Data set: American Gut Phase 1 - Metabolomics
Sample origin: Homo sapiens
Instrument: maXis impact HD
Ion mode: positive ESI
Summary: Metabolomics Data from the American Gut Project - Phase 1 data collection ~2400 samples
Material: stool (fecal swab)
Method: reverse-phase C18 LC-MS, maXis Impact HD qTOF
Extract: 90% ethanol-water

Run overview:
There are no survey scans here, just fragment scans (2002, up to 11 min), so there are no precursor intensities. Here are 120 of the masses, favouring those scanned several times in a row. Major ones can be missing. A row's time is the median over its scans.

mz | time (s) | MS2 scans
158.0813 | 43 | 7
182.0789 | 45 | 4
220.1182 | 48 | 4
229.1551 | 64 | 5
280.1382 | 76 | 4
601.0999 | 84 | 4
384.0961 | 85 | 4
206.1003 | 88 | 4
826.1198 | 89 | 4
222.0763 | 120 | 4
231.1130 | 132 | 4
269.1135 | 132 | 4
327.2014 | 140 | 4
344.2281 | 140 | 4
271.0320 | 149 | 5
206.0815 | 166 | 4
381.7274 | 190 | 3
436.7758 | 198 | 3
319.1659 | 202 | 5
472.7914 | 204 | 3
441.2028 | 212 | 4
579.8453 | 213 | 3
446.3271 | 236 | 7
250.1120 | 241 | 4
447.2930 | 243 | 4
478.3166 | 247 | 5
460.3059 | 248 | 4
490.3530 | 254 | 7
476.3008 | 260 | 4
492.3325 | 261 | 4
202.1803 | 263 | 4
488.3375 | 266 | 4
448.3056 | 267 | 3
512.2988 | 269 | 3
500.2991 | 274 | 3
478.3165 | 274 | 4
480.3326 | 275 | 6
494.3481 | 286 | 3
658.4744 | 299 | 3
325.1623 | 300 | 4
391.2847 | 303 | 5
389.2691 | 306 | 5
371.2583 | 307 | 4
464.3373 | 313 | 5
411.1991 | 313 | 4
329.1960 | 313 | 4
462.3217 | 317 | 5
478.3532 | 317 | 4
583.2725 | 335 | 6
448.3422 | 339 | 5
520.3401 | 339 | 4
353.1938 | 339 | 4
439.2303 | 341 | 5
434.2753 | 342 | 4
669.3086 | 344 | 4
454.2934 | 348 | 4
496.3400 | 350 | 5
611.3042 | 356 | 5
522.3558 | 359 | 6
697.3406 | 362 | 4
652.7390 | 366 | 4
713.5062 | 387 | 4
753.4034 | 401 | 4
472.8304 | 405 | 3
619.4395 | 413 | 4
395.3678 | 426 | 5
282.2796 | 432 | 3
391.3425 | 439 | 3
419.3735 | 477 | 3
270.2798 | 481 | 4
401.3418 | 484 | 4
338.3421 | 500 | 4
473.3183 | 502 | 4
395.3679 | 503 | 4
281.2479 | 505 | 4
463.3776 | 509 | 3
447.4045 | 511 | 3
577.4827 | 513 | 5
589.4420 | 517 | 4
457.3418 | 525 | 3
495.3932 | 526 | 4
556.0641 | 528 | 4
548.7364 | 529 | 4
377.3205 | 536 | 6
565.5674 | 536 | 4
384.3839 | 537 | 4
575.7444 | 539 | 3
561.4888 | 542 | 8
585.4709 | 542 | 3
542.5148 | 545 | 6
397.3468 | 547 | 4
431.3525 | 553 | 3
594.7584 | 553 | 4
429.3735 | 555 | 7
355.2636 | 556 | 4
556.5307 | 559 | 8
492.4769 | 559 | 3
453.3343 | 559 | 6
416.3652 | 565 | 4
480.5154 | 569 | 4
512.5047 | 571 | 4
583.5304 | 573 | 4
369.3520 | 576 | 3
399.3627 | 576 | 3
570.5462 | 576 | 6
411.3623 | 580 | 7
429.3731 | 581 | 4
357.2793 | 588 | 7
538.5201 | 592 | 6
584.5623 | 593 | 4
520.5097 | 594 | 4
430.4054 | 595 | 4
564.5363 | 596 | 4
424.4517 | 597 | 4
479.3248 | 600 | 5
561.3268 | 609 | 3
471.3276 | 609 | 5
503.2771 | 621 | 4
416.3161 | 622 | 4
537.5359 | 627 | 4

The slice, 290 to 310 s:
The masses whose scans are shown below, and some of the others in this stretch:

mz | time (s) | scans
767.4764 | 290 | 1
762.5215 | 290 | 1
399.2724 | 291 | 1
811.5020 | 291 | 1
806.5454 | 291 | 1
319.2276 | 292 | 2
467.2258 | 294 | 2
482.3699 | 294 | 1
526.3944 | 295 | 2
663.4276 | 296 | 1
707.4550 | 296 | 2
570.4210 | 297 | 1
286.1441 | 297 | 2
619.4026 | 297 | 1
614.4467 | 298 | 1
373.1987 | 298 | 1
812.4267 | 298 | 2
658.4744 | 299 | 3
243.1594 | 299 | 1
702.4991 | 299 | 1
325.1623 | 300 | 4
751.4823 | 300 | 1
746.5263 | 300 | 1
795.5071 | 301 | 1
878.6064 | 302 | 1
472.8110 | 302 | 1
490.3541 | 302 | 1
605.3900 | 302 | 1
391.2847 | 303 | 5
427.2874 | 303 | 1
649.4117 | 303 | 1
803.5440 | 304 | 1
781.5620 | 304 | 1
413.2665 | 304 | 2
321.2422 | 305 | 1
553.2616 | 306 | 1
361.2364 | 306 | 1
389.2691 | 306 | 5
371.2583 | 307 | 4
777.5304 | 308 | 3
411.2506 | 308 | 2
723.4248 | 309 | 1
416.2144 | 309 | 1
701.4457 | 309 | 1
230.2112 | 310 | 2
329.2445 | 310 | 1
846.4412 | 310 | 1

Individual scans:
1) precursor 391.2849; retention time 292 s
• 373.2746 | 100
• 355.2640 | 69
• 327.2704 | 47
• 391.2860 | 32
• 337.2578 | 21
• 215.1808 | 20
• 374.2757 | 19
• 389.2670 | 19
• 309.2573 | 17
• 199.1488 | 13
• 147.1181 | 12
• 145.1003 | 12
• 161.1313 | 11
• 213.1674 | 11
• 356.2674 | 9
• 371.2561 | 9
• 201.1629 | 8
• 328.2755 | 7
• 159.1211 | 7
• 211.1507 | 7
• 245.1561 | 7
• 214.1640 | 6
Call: [M+H]+ of C24H38O4; best candidate, uncertain: 12-Ketolithocholic acid, CC(CCC(=O)O)C1CCC2C3CCC4CC(O)CCC4(C)C3CC(=O)C12C.
Chance of each structure for C24H38O4 [M+H]+: 12-Ketolithocholic acid, CC(CCC(=O)O)C1CCC2C3CCC4CC(O)CCC4(C)C3CC(=O)C12C 56%; CC(CCC(=O)O)C1CCC2C3CCC4CCCCC4(C)C3C(=O)C(O)C12C 7%; 3beta-Hydroxy-11-oxo-5beta-cholan-24-oic Acid, CC(CCC(=O)O)C1CCC2C3CCC4CC(O)CCC4(C)C3C(=O)CC12C 4%; 3a,7k-chenodeoxy-cholic-acid, CC(CCC(=O)O)C1CCC2C3C(=O)CC4CC(O)CCC4(C)C3CCC12C 4%; 7beta-Hydroxy-12-oxo-5beta-cholan-24-oic Acid, CC(CCC(=O)O)C1CCC2C3C(O)CC4CCCCC4(C)C3CC(=O)C12C 4%; not listed 25%
Annotated peaks: 391.2860 = C24H39O4+ precursor; 373.2746 = C24H37O3+ (H2O lost); 355.2640 = C24H35O2+ (2 H2O lost); 309.2573 = C23H33+; 201.1629 = C15H21+ (C9H18O4 lost); 199.1488 = C15H19+ (C9H20O4 lost); 145.1003 = C11H13+

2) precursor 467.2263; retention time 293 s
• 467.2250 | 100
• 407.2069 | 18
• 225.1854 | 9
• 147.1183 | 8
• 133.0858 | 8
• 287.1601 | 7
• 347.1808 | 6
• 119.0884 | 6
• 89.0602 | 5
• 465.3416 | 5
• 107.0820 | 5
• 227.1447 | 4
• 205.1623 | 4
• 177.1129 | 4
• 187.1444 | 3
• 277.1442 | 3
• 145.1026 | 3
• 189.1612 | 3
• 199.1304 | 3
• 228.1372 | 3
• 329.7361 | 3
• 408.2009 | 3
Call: Tentative composition C22H36NaO9+. This scan alone may not settle the call.

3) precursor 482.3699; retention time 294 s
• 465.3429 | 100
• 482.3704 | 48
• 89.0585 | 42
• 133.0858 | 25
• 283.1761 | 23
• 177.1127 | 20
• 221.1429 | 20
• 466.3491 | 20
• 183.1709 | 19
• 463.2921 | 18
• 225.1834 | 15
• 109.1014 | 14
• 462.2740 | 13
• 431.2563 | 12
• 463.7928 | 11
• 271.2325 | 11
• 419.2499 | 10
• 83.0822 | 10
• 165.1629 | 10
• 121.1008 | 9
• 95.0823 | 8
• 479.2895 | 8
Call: Tentative composition C24H52NO8+. The call may need more than this one scan.

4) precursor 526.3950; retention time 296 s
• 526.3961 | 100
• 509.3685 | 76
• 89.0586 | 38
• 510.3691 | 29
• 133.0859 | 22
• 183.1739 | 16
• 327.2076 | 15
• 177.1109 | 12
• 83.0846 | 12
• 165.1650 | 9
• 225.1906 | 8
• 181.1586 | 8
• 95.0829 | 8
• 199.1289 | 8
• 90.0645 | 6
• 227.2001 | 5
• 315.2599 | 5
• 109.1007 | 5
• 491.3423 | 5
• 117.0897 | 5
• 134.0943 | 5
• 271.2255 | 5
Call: Tentative composition C26H56NO9+. The call may need more than this one scan.
Chance of each structure for C26H52O9 [M+NH4]+: CCCCCCCCCCCCOCCOCCOCCOCCOCCOCCOCC(=O)O 9%; CCCCCCCCOCCOCCOCCOCCOCCOCCOCC(=O)OC(C)(C)C 3%; not listed 88%
Annotated peaks: 526.3961 = C26H56NO9+ precursor; 509.3685 = C26H53O9+ (NH3 lost); 271.2255 = C16H31O3+; 227.2001 = C14H27O2+; 183.1739 = C12H23O+; 181.1586 = C12H21O+; 133.0859 = C6H13O3+; 109.1007 = C8H13+; 83.0846 = C6H11+

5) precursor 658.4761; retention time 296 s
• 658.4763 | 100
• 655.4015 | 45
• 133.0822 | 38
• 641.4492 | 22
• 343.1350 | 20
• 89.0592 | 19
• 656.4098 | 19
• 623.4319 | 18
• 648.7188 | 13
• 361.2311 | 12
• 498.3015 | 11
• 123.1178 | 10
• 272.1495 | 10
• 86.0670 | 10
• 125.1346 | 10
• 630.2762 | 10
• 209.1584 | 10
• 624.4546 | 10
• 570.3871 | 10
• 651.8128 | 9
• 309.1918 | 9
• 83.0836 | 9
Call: Neutral losses: NH3 to 641.4492. Low-mass fragments fit 89.0592 C4H9O2+. Often a marker: 89.0592 (polyethylene glycol unit); isomers are possible. No formula scored well. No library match.

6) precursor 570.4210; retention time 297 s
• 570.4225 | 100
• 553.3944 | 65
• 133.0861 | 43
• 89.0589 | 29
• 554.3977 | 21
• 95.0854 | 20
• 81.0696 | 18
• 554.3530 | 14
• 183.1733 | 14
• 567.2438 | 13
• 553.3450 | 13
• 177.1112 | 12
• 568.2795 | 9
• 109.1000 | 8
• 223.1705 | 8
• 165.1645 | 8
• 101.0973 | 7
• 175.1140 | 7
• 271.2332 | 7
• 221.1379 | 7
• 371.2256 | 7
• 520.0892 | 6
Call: Tentative composition C28H60NO10+. The call may need more than this one scan.
Chance of each structure for C28H56O10 [M+NH4]+: CCCCCCCCCCCC(=O)OCCOCCOCCOCCOCCOCCOCCOCCO 37%; not listed 63%
Annotated peaks: 570.4225 = C28H60NO10+ precursor; 553.3944 = C28H57O10+ (NH3 lost); 221.1379 = C10H21O5+; 183.1733 = C12H23O+; 177.1112 = C8H17O4+; 165.1645 = C12H21+; 133.0861 = C6H13O3+; 95.0854 = C7H11+; 89.0589 = C4H9O2+; 81.0696 = C6H9+

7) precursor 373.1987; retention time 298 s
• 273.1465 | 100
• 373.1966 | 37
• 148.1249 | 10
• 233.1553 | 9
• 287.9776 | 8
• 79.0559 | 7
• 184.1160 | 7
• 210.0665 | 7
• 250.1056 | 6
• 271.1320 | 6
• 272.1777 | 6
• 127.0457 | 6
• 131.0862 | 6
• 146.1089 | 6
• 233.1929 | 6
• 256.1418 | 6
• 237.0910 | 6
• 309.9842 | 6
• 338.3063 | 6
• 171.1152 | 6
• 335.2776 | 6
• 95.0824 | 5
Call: Composition C20H30NaO5+; not identified further.
Annotated peaks: 373.1966 = C20H30NaO5+ precursor; 273.1465 = C15H22NaO3+ (C5H8O2 lost); 271.1320 = C17H19O3+; 131.0862 = C10H11+

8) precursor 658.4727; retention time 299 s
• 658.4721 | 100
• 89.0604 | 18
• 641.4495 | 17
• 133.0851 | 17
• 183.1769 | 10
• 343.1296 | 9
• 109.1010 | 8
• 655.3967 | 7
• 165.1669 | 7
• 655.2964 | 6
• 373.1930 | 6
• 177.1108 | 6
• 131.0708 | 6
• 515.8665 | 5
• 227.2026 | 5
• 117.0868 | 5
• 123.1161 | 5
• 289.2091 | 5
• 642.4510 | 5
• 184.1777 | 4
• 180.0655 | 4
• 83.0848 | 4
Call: Low-mass fragments fit 123.1161 C9H15+, 109.1010 C8H13+. No formula scored well. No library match.

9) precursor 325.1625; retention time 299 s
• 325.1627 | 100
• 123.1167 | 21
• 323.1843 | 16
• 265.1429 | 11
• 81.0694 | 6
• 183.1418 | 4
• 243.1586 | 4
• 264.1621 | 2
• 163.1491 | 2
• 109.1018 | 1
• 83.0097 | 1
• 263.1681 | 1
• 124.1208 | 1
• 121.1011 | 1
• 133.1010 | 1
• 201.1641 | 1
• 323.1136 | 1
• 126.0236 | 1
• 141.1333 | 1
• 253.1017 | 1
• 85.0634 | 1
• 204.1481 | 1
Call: Likely formula C15H26O6 ([M+Na]+, ion C15H26NaO6+).
Chance of each structure for C15H26O6 [M+Na]+: 2,2-bis(acetyloxymethyl)heptyl acetate, CCCCCC(COC(C)=O)(COC(C)=O)COC(C)=O 8%; (3,6-diacetyloxy-2,4-dimethylheptyl) acetate, CC(=O)OCC(C)C(OC(C)=O)C(C)CC(C)OC(C)=O 8%; not listed 84%
Annotated peaks: 325.1627 = C15H26NaO6+ precursor; 265.1429 = C15H21O4+; 243.1586 = C13H23O4+ (C2H3NaO2 lost); 133.1010 = C10H13+; 123.1167 = C9H15+; 121.1011 = C9H13+; 109.1018 = C8H13+; 83.0097 = C2H4NaO2+; 81.0694 = C6H9+

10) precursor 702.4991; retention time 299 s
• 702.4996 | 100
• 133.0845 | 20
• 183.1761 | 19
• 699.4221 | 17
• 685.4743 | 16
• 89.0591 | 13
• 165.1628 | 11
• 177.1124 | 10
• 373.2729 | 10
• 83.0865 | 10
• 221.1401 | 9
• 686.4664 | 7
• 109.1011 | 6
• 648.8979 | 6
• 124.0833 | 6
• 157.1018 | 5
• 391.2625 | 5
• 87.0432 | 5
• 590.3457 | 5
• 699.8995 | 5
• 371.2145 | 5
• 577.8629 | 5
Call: Low-mass fragments fit 109.1011 C8H13+, 89.0591 C4H9O2+. Often a marker: 89.0591 (polyethylene glycol unit); isomers are possible. No formula scored well. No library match.

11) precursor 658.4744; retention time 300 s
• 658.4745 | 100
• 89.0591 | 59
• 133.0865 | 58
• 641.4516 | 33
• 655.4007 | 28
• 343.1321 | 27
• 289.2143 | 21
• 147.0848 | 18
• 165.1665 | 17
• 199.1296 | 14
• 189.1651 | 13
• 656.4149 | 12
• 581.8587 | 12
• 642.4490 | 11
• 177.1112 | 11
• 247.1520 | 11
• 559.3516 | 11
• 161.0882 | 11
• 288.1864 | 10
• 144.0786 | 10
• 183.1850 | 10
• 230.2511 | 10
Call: Tentative composition C32H68NO12+. The call may need more than this one scan.

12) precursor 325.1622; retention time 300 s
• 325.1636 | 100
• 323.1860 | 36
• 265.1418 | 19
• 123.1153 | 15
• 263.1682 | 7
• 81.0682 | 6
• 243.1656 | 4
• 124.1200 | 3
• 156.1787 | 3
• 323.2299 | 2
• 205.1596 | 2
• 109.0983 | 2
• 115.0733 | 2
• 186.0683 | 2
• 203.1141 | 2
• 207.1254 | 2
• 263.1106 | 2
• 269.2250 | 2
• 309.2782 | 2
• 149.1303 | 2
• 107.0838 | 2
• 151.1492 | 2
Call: Tentative composition C15H26NaO6+.

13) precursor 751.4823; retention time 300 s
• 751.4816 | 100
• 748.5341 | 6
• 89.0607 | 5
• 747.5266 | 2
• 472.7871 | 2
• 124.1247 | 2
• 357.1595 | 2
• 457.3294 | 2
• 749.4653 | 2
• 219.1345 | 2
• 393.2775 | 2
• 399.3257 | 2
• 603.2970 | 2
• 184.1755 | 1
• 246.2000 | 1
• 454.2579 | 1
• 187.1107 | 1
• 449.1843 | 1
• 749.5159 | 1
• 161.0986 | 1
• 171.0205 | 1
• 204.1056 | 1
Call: Tentative composition C36H72NaO14+. Another ion of the same compound would help confirm this.

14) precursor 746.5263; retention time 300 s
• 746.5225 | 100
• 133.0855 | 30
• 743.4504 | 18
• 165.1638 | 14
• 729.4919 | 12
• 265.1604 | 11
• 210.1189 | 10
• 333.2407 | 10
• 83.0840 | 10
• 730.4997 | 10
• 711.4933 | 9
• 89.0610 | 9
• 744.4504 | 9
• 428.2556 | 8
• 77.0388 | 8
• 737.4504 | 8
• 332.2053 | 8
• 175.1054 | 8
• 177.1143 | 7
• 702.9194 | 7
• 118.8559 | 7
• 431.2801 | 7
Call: Tentative composition C36H76NO14+. Another ion of the same compound would help confirm this.

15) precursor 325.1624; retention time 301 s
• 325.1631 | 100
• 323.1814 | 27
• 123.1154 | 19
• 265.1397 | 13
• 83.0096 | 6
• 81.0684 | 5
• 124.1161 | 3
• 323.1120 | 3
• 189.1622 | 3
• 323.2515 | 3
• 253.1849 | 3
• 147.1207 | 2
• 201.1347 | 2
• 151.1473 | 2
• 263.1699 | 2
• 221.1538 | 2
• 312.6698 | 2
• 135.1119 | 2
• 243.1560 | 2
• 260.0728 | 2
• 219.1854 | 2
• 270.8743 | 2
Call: Tentative composition C15H26NaO6+.

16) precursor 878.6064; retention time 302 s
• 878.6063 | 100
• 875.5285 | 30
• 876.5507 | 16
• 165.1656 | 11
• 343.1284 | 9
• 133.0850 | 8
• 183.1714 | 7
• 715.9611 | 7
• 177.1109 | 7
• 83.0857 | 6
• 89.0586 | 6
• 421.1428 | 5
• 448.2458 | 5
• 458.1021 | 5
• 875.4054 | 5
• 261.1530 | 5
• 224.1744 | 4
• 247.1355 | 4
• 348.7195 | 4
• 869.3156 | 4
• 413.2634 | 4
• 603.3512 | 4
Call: Tentative composition C42H88NO17+. The call may need more than this one scan.

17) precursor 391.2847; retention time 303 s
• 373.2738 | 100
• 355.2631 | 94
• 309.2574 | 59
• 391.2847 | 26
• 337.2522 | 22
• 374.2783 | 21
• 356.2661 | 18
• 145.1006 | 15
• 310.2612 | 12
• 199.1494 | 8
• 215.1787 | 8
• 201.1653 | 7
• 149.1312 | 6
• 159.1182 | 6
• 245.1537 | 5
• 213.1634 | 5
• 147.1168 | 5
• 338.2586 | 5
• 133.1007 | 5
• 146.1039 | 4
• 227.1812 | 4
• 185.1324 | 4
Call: [M+H]+, C24H38O4, CC(CCC(=O)O)C1CCC2C3CCC4CC(O)CCC4(C)C3CC(=O)C12C, 12-Ketolithocholic acid [level 2].
Annotated peaks: 391.2847 = C24H39O4+ precursor; 373.2738 = C24H37O3+ (H2O lost); 355.2631 = C24H35O2+ (2 H2O lost); 337.2522 = C24H33O+ (3 H2O lost); 309.2574 = C23H33+; 245.1537 = C16H21O2+ (C8H18O2 lost); 215.1787 = C16H23+ (C8H16O4 lost); 213.1634 = C16H21+ (C8H18O4 lost); 145.1006 = C11H13+

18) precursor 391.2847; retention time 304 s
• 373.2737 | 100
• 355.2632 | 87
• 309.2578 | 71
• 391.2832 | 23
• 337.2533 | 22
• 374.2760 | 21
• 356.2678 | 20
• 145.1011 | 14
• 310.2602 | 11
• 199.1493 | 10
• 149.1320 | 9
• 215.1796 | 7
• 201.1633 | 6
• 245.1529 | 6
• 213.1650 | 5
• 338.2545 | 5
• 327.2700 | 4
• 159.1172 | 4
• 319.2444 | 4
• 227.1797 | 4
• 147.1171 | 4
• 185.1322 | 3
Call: Neutral formula C24H38O4 ([M+H]+); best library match 12-Ketolithocholic acid, SMILES CC(CCC(=O)O)C1CCC2C3CCC4CC(O)CCC4(C)C3CC(=O)C12C.
Annotated peaks: 391.2832 = C24H39O4+ precursor; 373.2737 = C24H37O3+ (H2O lost); 355.2632 = C24H35O2+ (2 H2O lost); 337.2533 = C24H33O+ (3 H2O lost); 309.2578 = C23H33+; 245.1529 = C16H21O2+ (C8H18O2 lost); 227.1797 = C17H23+ (C7H16O4 lost); 215.1796 = C16H23+ (C8H16O4 lost); 201.1633 = C15H21+ (C9H18O4 lost); 149.1320 = C11H17+; 145.1011 = C11H13+

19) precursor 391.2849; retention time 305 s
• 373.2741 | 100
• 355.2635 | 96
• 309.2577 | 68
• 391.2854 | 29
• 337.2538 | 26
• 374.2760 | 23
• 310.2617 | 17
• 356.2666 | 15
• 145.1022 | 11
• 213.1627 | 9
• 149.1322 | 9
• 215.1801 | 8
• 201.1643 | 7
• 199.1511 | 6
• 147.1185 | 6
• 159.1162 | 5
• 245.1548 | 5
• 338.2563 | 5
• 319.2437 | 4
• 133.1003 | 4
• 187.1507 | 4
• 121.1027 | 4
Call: [M+H]+, C24H38O4, CC(CCC(=O)O)C1CCC2C3CCC4CC(O)CCC4(C)C3CC(=O)C12C, 12-Ketolithocholic acid [level 2].
Annotated peaks: 391.2854 = C24H39O4+ precursor; 373.2741 = C24H37O3+ (H2O lost); 355.2635 = C24H35O2+ (2 H2O lost); 309.2577 = C23H33+; 215.1801 = C16H23+ (C8H16O4 lost); 213.1627 = C16H21+ (C8H18O4 lost); 201.1643 = C15H21+ (C9H18O4 lost); 149.1322 = C11H17+

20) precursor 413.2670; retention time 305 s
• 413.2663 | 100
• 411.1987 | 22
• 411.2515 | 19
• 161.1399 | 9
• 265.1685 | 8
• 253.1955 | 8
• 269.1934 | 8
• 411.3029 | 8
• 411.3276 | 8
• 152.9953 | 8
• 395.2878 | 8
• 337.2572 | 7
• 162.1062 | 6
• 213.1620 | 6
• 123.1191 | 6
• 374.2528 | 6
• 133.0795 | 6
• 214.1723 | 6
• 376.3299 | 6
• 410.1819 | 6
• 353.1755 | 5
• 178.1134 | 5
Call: Appears at about the same time as scan 17, and together they fit one molecule, C24H38O4, as [M+H]+ there and [M+Na]+ here. That would make the ion C24H38NaO4+.

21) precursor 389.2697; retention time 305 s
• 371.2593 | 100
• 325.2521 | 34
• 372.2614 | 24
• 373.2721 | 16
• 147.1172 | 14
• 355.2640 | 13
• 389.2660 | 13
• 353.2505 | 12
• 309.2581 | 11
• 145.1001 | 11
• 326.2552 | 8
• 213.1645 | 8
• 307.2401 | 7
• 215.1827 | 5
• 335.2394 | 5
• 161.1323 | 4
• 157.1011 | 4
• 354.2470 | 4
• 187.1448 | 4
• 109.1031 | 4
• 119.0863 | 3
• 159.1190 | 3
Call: Composition C24H37O4+; not identified further.

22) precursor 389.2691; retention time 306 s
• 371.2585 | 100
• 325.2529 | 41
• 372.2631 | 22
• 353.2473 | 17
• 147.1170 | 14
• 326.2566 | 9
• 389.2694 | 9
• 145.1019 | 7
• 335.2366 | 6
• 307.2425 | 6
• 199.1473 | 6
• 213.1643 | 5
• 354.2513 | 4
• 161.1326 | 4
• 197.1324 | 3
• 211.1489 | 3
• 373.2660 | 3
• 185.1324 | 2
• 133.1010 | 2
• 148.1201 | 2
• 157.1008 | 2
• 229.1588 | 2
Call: Composition C24H37O4+; not identified further.
Annotated peaks: 389.2694 = C24H37O4+ precursor; 371.2585 = C24H35O3+ (H2O lost); 353.2473 = C24H33O2+ (2 H2O lost); 335.2366 = C24H31O+ (3 H2O lost); 325.2529 = C23H33O+ (CH2O2 + H2O lost); 307.2425 = C23H31+; 213.1643 = C16H21+ (C8H16O4 lost); 199.1473 = C15H19+ (C9H18O4 lost); 147.1170 = C11H15+; 145.1019 = C11H13+

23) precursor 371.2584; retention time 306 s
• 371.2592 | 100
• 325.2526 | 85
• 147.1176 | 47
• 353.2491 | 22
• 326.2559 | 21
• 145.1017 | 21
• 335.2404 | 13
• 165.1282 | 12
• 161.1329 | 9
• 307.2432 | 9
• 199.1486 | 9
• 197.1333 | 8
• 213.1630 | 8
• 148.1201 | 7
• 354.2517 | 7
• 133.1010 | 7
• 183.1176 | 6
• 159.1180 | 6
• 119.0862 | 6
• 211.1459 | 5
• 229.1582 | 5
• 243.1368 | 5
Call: Composition C24H35O3+; not identified further. This scan alone may not settle the call.
Annotated peaks: 371.2592 = C24H35O3+ precursor; 325.2526 = C23H33O+ (CH2O2 lost); 243.1368 = C16H19O2+ (C8H16O lost); 229.1582 = C16H21O+ (C8H14O2 lost); 213.1630 = C16H21+ (C8H14O3 lost); 199.1486 = C15H19+ (C9H16O3 lost); 165.1282 = C11H17O+; 161.1329 = C12H17+; 147.1176 = C11H15+; 145.1017 = C11H13+; 133.1010 = C10H13+; 119.0862 = C9H11+

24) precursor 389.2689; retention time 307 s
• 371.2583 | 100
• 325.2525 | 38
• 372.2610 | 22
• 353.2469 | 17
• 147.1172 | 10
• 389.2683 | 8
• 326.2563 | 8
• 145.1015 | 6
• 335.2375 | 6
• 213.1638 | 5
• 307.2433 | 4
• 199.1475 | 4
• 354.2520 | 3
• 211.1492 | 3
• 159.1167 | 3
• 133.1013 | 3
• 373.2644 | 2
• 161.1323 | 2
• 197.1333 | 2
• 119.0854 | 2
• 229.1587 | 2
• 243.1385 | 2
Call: Composition C24H37O4+; not identified further. Class: Steroids and steroid derivatives.
Annotated peaks: 389.2683 = C24H37O4+ precursor; 371.2583 = C24H35O3+ (H2O lost); 353.2469 = C24H33O2+ (2 H2O lost); 335.2375 = C24H31O+ (3 H2O lost); 325.2525 = C23H33O+ (CH2O2 + H2O lost); 213.1638 = C16H21+ (C8H16O4 lost); 147.1172 = C11H15+; 145.1015 = C11H13+

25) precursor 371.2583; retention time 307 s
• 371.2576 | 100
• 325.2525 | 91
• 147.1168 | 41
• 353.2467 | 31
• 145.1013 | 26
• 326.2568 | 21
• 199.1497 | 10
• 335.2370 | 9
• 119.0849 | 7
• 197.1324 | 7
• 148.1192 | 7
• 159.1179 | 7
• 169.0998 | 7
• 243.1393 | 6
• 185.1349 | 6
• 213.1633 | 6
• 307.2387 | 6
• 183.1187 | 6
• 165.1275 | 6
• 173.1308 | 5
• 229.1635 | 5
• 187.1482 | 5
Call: Composition C24H35O3+; not identified further. Class: Steroids and steroid derivatives.
Annotated peaks: 371.2576 = C24H35O3+ precursor; 353.2467 = C24H33O2+ (H2O lost); 335.2370 = C24H31O+ (2 H2O lost); 325.2525 = C23H33O+ (CH2O2 lost); 213.1633 = C16H21+ (C8H14O3 lost); 197.1324 = C15H17+ (C9H18O3 lost); 187.1482 = C14H19+ (C10H16O3 lost); 165.1275 = C11H17O+; 147.1168 = C11H15+; 145.1013 = C11H13+; 119.0849 = C9H11+

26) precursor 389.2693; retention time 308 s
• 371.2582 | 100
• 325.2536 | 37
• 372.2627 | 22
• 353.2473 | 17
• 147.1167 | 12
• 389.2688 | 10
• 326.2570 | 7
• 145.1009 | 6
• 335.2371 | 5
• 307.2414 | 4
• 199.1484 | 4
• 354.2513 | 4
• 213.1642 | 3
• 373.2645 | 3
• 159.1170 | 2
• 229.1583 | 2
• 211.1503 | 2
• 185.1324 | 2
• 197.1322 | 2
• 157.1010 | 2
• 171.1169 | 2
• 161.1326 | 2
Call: [M+H]+ of C24H36O4; a weak lead is 3,12-Diketocholanic acid, CC(CCC(=O)O)C1CCC2C3CCC4CC(=O)CCC4(C)C3CC(=O)C12C or something close to it.
Chance of each structure for C24H36O4 [M+H]+: 3,12-Diketocholanic acid, CC(CCC(=O)O)C1CCC2C3CCC4CC(=O)CCC4(C)C3CC(=O)C12C 32%; 7,12-Dioxo-5beta-cholan-24-oic acid, CC(CCC(=O)O)C1CCC2C3C(=O)CC4CCCCC4(C)C3CC(=O)C12C 5%; not listed 63%
Annotated peaks: 389.2688 = C24H37O4+ precursor; 371.2582 = C24H35O3+ (H2O lost); 353.2473 = C24H33O2+ (2 H2O lost); 335.2371 = C24H31O+ (3 H2O lost); 307.2414 = C23H31+; 199.1484 = C15H19+ (C9H18O4 lost); 147.1167 = C11H15+; 145.1009 = C11H13+

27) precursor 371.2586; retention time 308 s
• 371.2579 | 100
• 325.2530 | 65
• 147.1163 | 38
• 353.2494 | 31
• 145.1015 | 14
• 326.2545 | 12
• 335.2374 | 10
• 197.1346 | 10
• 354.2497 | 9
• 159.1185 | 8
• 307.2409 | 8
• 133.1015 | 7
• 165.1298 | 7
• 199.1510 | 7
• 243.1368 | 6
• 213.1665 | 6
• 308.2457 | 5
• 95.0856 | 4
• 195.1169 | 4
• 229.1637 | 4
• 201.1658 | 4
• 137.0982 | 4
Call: Elutes with scan 26, and the two masses fit one molecule, C24H36O4, as [M+H]+ there and [M+H-H2O]+ here. The ion is then C24H35O3+.
Chance of each structure for C24H34O3 [M+H]+: CC(CCC(=O)O)C1CCC2C3C=CC4C=CCCC4(C)C3CC(=O)C12C (in silico) 10%; 3-Oxo-5beta-chola-8(14),11-dien-24-oic Acid, CC(CCC(=O)O)C1CCC2=C3CCC4CC(=O)CCC4(C)C3C=CC21C 4%; not listed 86%
Annotated peaks: 371.2579 = C24H35O3+ precursor; 335.2374 = C24H31O+ (2 H2O lost); 325.2530 = C23H33O+ (CH2O2 lost); 307.2409 = C23H31+ (CH2O2 + H2O lost); 243.1368 = C16H19O2+ (C8H16O lost); 195.1169 = C15H15+ (C9H20O3 lost); 147.1163 = C11H15+; 145.1015 = C11H13+; 133.1015 = C10H13+; 95.0856 = C7H11+

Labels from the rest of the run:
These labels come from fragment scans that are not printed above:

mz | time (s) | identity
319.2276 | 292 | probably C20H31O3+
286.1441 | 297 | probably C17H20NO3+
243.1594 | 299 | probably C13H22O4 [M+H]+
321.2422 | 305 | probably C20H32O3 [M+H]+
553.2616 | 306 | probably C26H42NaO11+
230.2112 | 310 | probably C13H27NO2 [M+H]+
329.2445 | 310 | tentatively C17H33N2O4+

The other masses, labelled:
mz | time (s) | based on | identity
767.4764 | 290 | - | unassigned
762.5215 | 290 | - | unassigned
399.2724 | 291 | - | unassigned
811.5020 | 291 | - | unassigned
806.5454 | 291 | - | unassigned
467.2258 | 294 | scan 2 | tentatively C22H36NaO9+
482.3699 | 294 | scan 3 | tentatively C24H52NO8+, in a PEG-type series, so probably a contaminant
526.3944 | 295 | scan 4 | tentatively C26H56NO9+, in a PEG-type series, so probably a contaminant
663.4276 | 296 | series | likely an ethoxylated polymer, one of a series with steps of C2H4O
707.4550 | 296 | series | likely an ethoxylated polymer, one of a series with steps of C2H4O
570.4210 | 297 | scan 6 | tentatively C28H60NO10+, in a PEG-type series, so probably a contaminant
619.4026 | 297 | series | likely an ethoxylated polymer, one of a series with steps of C2H4O
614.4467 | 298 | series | likely an ethoxylated polymer, one of a series with steps of C2H4O
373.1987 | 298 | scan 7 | C20H30NaO5+
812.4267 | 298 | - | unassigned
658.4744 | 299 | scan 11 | tentatively C32H68NO12+, in a PEG-type series, so probably a contaminant
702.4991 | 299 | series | likely an ethoxylated polymer, one of a series with steps of C2H4O
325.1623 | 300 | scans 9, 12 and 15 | probably C15H26O6 [M+Na]+
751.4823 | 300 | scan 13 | tentatively C36H72NaO14+, in a PEG-type series, so probably a contaminant
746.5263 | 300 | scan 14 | tentatively C36H76NO14+, in a PEG-type series, so probably a contaminant
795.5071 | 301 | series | likely an ethoxylated polymer, one of a series with steps of C2H4O
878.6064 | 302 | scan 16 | tentatively C42H88NO17+
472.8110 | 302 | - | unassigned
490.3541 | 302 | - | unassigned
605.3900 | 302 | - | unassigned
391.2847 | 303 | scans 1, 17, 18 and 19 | putatively 12-Ketolithocholic acid, C24H38O4 [M+H]+
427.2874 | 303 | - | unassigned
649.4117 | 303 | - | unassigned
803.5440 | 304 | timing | probably [2M+Na]+ of the molecule that gives 391.2847 (putatively 12-Ketolithocholic acid)
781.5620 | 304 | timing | probably [2M+H]+ of the molecule that gives 391.2847 (putatively 12-Ketolithocholic acid)
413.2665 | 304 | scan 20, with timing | probably [M+Na]+ of the molecule that gives 391.2847 (putatively 12-Ketolithocholic acid)
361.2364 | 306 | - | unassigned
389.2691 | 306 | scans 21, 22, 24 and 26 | tentatively 3,12-Diketocholanic acid or an isomer, C24H36O4 [M+H]+
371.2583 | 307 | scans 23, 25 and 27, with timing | probably [M+H-H2O]+ of the molecule that gives 389.2691 (tentatively 3,12-Diketocholanic acid or an isomer)
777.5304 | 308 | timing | probably [2M+H]+ of the molecule that gives 389.2691 (tentatively 3,12-Diketocholanic acid or an isomer)
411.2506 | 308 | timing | probably [M+Na]+ of the molecule that gives 389.2691 (tentatively 3,12-Diketocholanic acid or an isomer)
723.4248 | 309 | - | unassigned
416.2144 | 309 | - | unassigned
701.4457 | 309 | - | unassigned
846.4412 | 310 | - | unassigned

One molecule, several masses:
- At 303 s, 4 masses probably come from one molecule, putatively 12-Ketolithocholic acid (C24H38O4): 391.2847 [M+H]+, 413.2665 [M+Na]+, 781.5620 [2M+H]+ and 803.5440 [2M+Na]+.
- At 306 s, 4 masses probably come from one molecule, tentatively 3,12-Diketocholanic acid or an isomer (C24H36O4): 389.2691 [M+H]+, 411.2506 [M+Na]+, 371.2583 [M+H-H2O]+ and 777.5304 [2M+H]+.